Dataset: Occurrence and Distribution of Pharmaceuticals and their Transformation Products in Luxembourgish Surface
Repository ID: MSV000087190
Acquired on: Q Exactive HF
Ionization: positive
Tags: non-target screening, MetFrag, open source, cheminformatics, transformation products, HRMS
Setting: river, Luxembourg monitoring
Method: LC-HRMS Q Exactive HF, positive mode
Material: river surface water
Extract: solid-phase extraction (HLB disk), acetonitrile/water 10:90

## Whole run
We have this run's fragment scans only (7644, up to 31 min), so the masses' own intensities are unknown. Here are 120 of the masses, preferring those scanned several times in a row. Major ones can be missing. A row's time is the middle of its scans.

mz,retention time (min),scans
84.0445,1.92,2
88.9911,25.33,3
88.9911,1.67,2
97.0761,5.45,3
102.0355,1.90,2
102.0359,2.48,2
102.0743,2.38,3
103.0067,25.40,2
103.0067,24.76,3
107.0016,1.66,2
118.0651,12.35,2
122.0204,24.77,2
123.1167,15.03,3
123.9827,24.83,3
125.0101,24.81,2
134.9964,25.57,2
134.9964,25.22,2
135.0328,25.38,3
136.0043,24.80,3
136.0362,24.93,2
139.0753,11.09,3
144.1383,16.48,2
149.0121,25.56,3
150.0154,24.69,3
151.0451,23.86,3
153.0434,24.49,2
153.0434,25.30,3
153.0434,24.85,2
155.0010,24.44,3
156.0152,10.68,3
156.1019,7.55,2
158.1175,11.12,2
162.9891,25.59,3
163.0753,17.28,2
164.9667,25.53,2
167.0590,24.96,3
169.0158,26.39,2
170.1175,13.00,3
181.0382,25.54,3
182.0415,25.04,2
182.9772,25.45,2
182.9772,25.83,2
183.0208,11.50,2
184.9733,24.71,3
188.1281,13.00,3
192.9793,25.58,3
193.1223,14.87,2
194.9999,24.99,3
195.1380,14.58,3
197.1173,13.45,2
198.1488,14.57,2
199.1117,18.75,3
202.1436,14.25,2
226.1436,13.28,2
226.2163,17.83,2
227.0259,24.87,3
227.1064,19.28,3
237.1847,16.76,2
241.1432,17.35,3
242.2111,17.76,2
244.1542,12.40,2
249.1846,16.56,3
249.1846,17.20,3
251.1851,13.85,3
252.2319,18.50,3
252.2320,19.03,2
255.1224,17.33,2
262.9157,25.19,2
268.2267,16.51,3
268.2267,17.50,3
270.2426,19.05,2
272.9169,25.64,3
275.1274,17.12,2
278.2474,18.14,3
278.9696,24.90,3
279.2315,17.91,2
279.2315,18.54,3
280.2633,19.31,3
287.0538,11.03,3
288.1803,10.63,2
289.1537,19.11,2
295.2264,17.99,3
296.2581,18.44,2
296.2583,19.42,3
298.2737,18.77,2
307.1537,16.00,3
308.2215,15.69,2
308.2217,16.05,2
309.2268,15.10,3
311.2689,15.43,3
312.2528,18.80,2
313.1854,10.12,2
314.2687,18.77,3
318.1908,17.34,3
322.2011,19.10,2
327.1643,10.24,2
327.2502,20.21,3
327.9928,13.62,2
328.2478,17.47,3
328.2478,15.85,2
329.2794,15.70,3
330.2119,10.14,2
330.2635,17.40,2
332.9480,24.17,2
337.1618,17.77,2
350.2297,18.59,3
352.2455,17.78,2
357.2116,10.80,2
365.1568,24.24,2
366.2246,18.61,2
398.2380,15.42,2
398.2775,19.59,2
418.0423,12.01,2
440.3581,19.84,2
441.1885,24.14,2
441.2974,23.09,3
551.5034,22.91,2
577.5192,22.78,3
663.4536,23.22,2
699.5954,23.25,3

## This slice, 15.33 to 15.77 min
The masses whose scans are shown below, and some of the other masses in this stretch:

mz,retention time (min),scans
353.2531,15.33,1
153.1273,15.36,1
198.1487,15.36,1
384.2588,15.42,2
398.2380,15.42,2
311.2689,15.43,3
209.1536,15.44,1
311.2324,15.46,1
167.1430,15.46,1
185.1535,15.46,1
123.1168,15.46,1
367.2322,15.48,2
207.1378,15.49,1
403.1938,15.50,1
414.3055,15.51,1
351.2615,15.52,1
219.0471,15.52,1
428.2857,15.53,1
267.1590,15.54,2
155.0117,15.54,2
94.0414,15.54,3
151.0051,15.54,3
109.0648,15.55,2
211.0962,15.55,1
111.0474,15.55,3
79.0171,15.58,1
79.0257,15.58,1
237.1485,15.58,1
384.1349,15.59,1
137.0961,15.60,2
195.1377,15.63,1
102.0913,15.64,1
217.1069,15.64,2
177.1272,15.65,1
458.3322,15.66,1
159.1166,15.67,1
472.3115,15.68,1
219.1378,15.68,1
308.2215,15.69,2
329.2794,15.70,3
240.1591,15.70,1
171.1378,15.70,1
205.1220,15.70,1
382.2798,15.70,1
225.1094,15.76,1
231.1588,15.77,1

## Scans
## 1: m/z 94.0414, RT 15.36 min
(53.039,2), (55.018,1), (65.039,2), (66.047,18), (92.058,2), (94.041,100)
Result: Losses from the precursor: CO to 66.047. Fragments with one fitting formula: 65.039 C5H5+, 55.018 C3H3O+, 53.039 C4H5+. No formula scored well. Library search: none.

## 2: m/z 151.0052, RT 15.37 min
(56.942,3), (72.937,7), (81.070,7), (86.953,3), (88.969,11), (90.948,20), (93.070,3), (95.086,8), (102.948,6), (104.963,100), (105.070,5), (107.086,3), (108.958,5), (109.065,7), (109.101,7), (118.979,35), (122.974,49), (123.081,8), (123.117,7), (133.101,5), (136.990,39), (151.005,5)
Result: Reads as inorganic or metal-containing ion. Estimated probability 0.80.

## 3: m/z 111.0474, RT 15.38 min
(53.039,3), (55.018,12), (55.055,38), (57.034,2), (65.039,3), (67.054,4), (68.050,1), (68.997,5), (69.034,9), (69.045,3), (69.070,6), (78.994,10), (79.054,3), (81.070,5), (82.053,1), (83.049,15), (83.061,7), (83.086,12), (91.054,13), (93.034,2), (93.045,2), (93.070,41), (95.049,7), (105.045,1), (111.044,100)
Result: No formula scored well. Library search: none.

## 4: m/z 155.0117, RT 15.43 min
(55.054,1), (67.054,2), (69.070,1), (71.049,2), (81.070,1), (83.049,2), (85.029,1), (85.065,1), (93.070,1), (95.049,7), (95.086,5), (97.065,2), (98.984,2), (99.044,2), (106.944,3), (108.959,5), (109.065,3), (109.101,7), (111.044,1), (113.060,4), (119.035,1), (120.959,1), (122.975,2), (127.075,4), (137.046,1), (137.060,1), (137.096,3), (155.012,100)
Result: Best ion formula, uncertain: C5H4ClN4+.

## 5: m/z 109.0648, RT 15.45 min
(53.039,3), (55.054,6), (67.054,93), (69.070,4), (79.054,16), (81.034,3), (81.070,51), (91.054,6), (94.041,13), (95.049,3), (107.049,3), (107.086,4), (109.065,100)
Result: Composition C7H9O+; not identified further. Estimated probability 1.00.
Fragment ions: m/z 55.054 C4H7+ (C3H2O lost) | m/z 67.054 C5H7+ (C2H2O lost) | m/z 79.054 C6H7+ (CH2O lost) | m/z 81.070 C6H9+ (CO lost) | m/z 91.054 C7H7+ (H2O lost) | m/z 94.041 C6H6O+• | m/z 109.065 C7H9O+ (precursor)

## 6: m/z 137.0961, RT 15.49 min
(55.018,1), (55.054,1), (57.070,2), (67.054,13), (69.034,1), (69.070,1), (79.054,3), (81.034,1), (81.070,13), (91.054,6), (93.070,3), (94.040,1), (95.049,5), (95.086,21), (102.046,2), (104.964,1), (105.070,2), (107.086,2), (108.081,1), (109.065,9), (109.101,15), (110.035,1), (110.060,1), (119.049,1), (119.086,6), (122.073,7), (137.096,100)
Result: Composition C9H13O+; not identified further. Estimated probability 1.00.
Fragment ions: m/z 55.054 C4H7+ (C5H6O lost) | m/z 57.070 C4H9+ (C5H4O lost) | m/z 67.054 C5H7+ (C4H6O lost) | m/z 69.034 C4H5O+ (C5H8 lost) | m/z 69.070 C5H9+ (C4H4O lost) | m/z 79.054 C6H7+ (C3H6O lost) | m/z 81.034 C5H5O+ (C4H8 lost) | m/z 81.070 C6H9+ (C3H4O lost) | m/z 91.054 C7H7+ (C2H6O lost) | m/z 93.070 C7H9+ (C2H4O lost) | m/z 95.049 C6H7O+ (C3H6 lost) | m/z 95.086 C7H11+ (C2H2O lost) | m/z 105.070 C8H9+ (CH4O lost) | m/z 107.086 C8H11+ (CH2O lost) | m/z 109.065 C7H9O+ (C2H4 lost) | m/z 109.101 C8H13+ (CO lost) | m/z 119.086 C9H11+ (H2O lost) | m/z 122.073 C8H10O+• | m/z 137.096 C9H13O+ (precursor)

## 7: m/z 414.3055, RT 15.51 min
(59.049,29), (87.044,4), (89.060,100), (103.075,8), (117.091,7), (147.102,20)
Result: Likely formula C19H40O8 ([M+NH4]+, ion C19H44NO8+). Estimated probability 0.97.
Fragment ions: m/z 59.049 C3H7O+ | m/z 89.060 C4H9O2+ | m/z 103.075 C5H11O2+ | m/z 117.091 C6H13O2+ | m/z 147.102 C7H15O3+
Candidates for C19H40O8 [M+NH4]+, with the chance of each: CC(CO)OCC(C)OCC(C)OCC(C)OCC(C)OCCOCCO (in silico), p=0.08 | CC(O)COC(C)COC(C)COC(C)COC(C)COCCOCCO (in silico), p=0.03 | none of these, p=0.89

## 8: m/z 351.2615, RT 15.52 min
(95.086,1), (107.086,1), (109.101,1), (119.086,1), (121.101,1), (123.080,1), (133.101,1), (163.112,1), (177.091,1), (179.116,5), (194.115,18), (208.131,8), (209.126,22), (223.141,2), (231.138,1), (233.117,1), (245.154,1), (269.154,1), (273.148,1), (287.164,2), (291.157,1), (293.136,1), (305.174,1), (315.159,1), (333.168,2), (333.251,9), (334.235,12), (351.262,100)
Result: Best ion formula, uncertain: C18H36N2NaO3+. Estimated probability 0.54.
Fragment ions: m/z 107.086 C8H11+ | m/z 109.101 C8H13+ | m/z 123.080 C8H11O+ | m/z 179.116 C8H16N2NaO+ | m/z 194.115 C9H17NNaO2+ | m/z 208.131 C10H19NNaO2+ | m/z 209.126 C9H18N2NaO2+ | m/z 223.141 C10H20N2NaO2+ | m/z 333.251 C18H34N2NaO2+ (H2O lost) | m/z 334.235 C18H33NNaO3+ (NH3 lost) | m/z 351.262 C18H36N2NaO3+ (precursor)

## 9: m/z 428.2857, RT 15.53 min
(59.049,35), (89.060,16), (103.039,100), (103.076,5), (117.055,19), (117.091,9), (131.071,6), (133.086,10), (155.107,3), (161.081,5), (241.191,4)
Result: Likely formula C19H38O9 ([M+NH4]+, ion C19H42NO9+). Estimated probability 0.95. Class: Carboxylic acids and derivatives.
Fragment ions: m/z 59.049 C3H7O+ | m/z 89.060 C4H9O2+ | m/z 103.039 C4H7O3+ | m/z 103.076 C5H11O2+ | m/z 117.055 C5H9O3+ | m/z 117.091 C6H13O2+ | m/z 131.071 C6H11O3+ | m/z 133.086 C6H13O3+ | m/z 161.081 C7H13O4+

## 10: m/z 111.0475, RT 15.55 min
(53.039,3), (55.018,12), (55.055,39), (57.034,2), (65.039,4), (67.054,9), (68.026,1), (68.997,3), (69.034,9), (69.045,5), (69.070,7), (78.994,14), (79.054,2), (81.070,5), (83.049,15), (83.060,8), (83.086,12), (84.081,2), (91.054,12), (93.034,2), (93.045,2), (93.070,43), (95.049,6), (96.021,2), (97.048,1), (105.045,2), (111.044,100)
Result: No formula scored well. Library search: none.

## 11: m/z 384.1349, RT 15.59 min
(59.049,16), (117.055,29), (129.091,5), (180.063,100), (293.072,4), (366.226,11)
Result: Fragments with one fitting formula: 117.055 C5H9O3+, 59.049 C3H7O+. No formula scored well. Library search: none.

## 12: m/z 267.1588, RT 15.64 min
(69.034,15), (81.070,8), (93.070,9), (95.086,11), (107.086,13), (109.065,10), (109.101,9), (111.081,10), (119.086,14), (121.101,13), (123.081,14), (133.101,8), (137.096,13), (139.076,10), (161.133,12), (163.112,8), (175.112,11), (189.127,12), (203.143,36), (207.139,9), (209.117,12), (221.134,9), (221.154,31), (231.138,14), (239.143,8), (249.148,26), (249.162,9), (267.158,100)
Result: Losses from the precursor: H2O to 249.148, 2 H2O to 231.138, CH2O2 to 221.154, CH2O2 + H2O to 203.143. Fragments with one fitting formula: 161.133 C12H17+, 133.101 C10H13+, 123.081 C8H11O+, 121.101 C9H13+, 119.086 C9H11+, 111.081 C7H11O+, 109.101 C8H13+, 109.065 C7H9O+, 107.086 C8H11+, 95.086 C7H11+, 93.070 C7H9+, 81.070 C6H9+, 69.034 C4H5O+. No formula scored well. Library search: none.

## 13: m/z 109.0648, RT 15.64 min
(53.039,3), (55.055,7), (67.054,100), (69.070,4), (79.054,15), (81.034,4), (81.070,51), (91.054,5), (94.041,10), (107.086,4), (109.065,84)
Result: Composition C7H9O+; not identified further. Estimated probability 1.00.
Fragment ions: m/z 55.055 C4H7+ (C3H2O lost) | m/z 67.054 C5H7+ (C2H2O lost) | m/z 79.054 C6H7+ (CH2O lost) | m/z 81.070 C6H9+ (CO lost) | m/z 91.054 C7H7+ (H2O lost) | m/z 94.041 C6H6O+• | m/z 109.065 C7H9O+ (precursor)

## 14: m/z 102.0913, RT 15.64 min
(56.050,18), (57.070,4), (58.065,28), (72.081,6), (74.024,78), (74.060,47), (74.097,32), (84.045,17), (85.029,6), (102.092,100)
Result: Composition C5H12NO+; not identified further. Estimated probability 1.00.
Fragment ions: m/z 56.050 C3H6N+ (C2H6O lost) | m/z 57.070 C4H9+ (CH3NO lost) | m/z 58.065 C3H8N+ (C2H4O lost) | m/z 72.081 C4H10N+ (CH2O lost) | m/z 74.060 C3H8NO+ (C2H4 lost) | m/z 74.097 C4H12N+ (CO lost) | m/z 102.092 C5H12NO+ (precursor)

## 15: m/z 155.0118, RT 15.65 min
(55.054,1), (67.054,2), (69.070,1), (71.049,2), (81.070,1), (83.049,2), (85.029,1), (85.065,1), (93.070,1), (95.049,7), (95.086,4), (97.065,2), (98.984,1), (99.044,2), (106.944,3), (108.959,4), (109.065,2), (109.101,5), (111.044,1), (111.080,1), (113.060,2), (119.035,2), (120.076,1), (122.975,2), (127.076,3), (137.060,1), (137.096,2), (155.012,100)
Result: Best ion formula, uncertain: C5H4ClN4+.

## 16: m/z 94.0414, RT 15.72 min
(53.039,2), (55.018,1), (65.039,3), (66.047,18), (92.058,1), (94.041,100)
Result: Losses from the precursor: CO to 66.047. Fragments with one fitting formula: 65.039 C5H5+, 53.039 C4H5+. No formula scored well. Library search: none.

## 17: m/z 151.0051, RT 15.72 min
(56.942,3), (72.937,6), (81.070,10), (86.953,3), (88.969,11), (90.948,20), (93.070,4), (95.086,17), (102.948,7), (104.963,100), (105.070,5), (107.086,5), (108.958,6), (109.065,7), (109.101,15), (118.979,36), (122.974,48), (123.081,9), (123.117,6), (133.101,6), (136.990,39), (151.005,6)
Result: Reads as inorganic or metal-containing ion. Estimated probability 0.80.

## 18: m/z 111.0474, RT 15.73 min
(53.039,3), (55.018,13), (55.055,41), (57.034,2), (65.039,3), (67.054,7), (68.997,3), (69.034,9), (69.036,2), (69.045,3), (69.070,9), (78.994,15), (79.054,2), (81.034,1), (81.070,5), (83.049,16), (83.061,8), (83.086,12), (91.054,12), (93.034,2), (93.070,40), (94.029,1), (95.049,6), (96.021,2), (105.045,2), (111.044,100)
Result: No formula scored well. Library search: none.

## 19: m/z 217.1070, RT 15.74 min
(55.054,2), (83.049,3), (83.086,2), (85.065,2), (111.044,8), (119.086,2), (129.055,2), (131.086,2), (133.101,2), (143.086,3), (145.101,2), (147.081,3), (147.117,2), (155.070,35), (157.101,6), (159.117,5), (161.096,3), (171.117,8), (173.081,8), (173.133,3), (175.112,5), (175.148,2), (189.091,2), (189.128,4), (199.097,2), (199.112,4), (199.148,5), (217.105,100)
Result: Formula candidates: C10H17O5+ 0.55. If right, neutral C10H16O5, [M+H]+. Under C10H17O5+: assigned product ions: 199.097 C10H15O4+, 173.081 C8H13O4+, 155.070 C8H11O3+, 129.055 C6H9O3+, 119.086 C9H11+, 111.044 C6H7O2+, 85.065 C5H9O+, 83.086 C6H11+, 83.049 C5H7O+, 55.054 C4H7+. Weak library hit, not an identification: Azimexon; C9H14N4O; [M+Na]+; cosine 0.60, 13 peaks.

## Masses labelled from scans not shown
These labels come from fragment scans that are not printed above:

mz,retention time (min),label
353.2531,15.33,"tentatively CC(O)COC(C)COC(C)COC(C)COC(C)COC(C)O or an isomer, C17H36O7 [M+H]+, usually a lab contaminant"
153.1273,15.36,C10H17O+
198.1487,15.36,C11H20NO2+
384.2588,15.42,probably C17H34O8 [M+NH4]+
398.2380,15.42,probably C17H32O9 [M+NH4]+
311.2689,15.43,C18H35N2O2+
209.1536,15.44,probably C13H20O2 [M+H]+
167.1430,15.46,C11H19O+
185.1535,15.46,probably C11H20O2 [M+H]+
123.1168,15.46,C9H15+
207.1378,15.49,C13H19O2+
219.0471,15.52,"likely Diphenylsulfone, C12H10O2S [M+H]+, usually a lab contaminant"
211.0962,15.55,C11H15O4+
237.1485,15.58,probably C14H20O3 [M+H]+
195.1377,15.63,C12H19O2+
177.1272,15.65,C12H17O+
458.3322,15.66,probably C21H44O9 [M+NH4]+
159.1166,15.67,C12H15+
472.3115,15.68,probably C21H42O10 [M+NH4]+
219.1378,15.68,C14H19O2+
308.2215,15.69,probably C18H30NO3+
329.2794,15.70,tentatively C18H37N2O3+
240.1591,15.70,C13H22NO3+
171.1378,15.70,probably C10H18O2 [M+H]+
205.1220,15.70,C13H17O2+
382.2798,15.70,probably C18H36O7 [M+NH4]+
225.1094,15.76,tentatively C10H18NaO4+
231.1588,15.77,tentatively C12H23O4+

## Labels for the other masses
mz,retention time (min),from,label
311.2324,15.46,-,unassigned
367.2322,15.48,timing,probably [M+H]+ of the molecule that gives 384.2588 (C17H34O8)
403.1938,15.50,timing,probably [M+Na]+ of the molecule that gives 398.2380 (C17H32O9)
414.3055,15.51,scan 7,probably C19H40O8 [M+NH4]+
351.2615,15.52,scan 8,tentatively C18H36N2NaO3+
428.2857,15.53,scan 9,probably C19H38O9 [M+NH4]+
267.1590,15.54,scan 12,unassigned
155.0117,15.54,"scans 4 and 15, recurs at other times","tentatively C5H4ClN4+ (perhaps background, or a peak's tail)"
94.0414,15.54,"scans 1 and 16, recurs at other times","unassigned (perhaps background, or a peak's tail)"
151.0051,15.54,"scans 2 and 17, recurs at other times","probably an inorganic or metal-containing ion (perhaps background, or a peak's tail)"
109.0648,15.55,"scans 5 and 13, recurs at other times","C7H9O+ (perhaps background, or a peak's tail)"
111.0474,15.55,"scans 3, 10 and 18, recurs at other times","unassigned (perhaps background, or a peak's tail)"
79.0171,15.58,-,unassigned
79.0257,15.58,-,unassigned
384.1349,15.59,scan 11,unassigned
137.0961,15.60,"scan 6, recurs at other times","C9H13O+ (perhaps background, or a peak's tail)"
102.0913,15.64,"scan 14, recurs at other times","C5H12NO+ (perhaps background, or a peak's tail)"
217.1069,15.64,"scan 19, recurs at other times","unassigned (perhaps background, or a peak's tail)"

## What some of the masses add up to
- At 15.42 min, 2 masses probably come from one molecule, C17H34O8: 384.2588 [M+NH4]+ and 367.2322 [M+H]+.
- At 15.42 min, 2 masses probably come from one molecule, C17H32O9: 398.2380 [M+NH4]+ and 403.1938 [M+Na]+.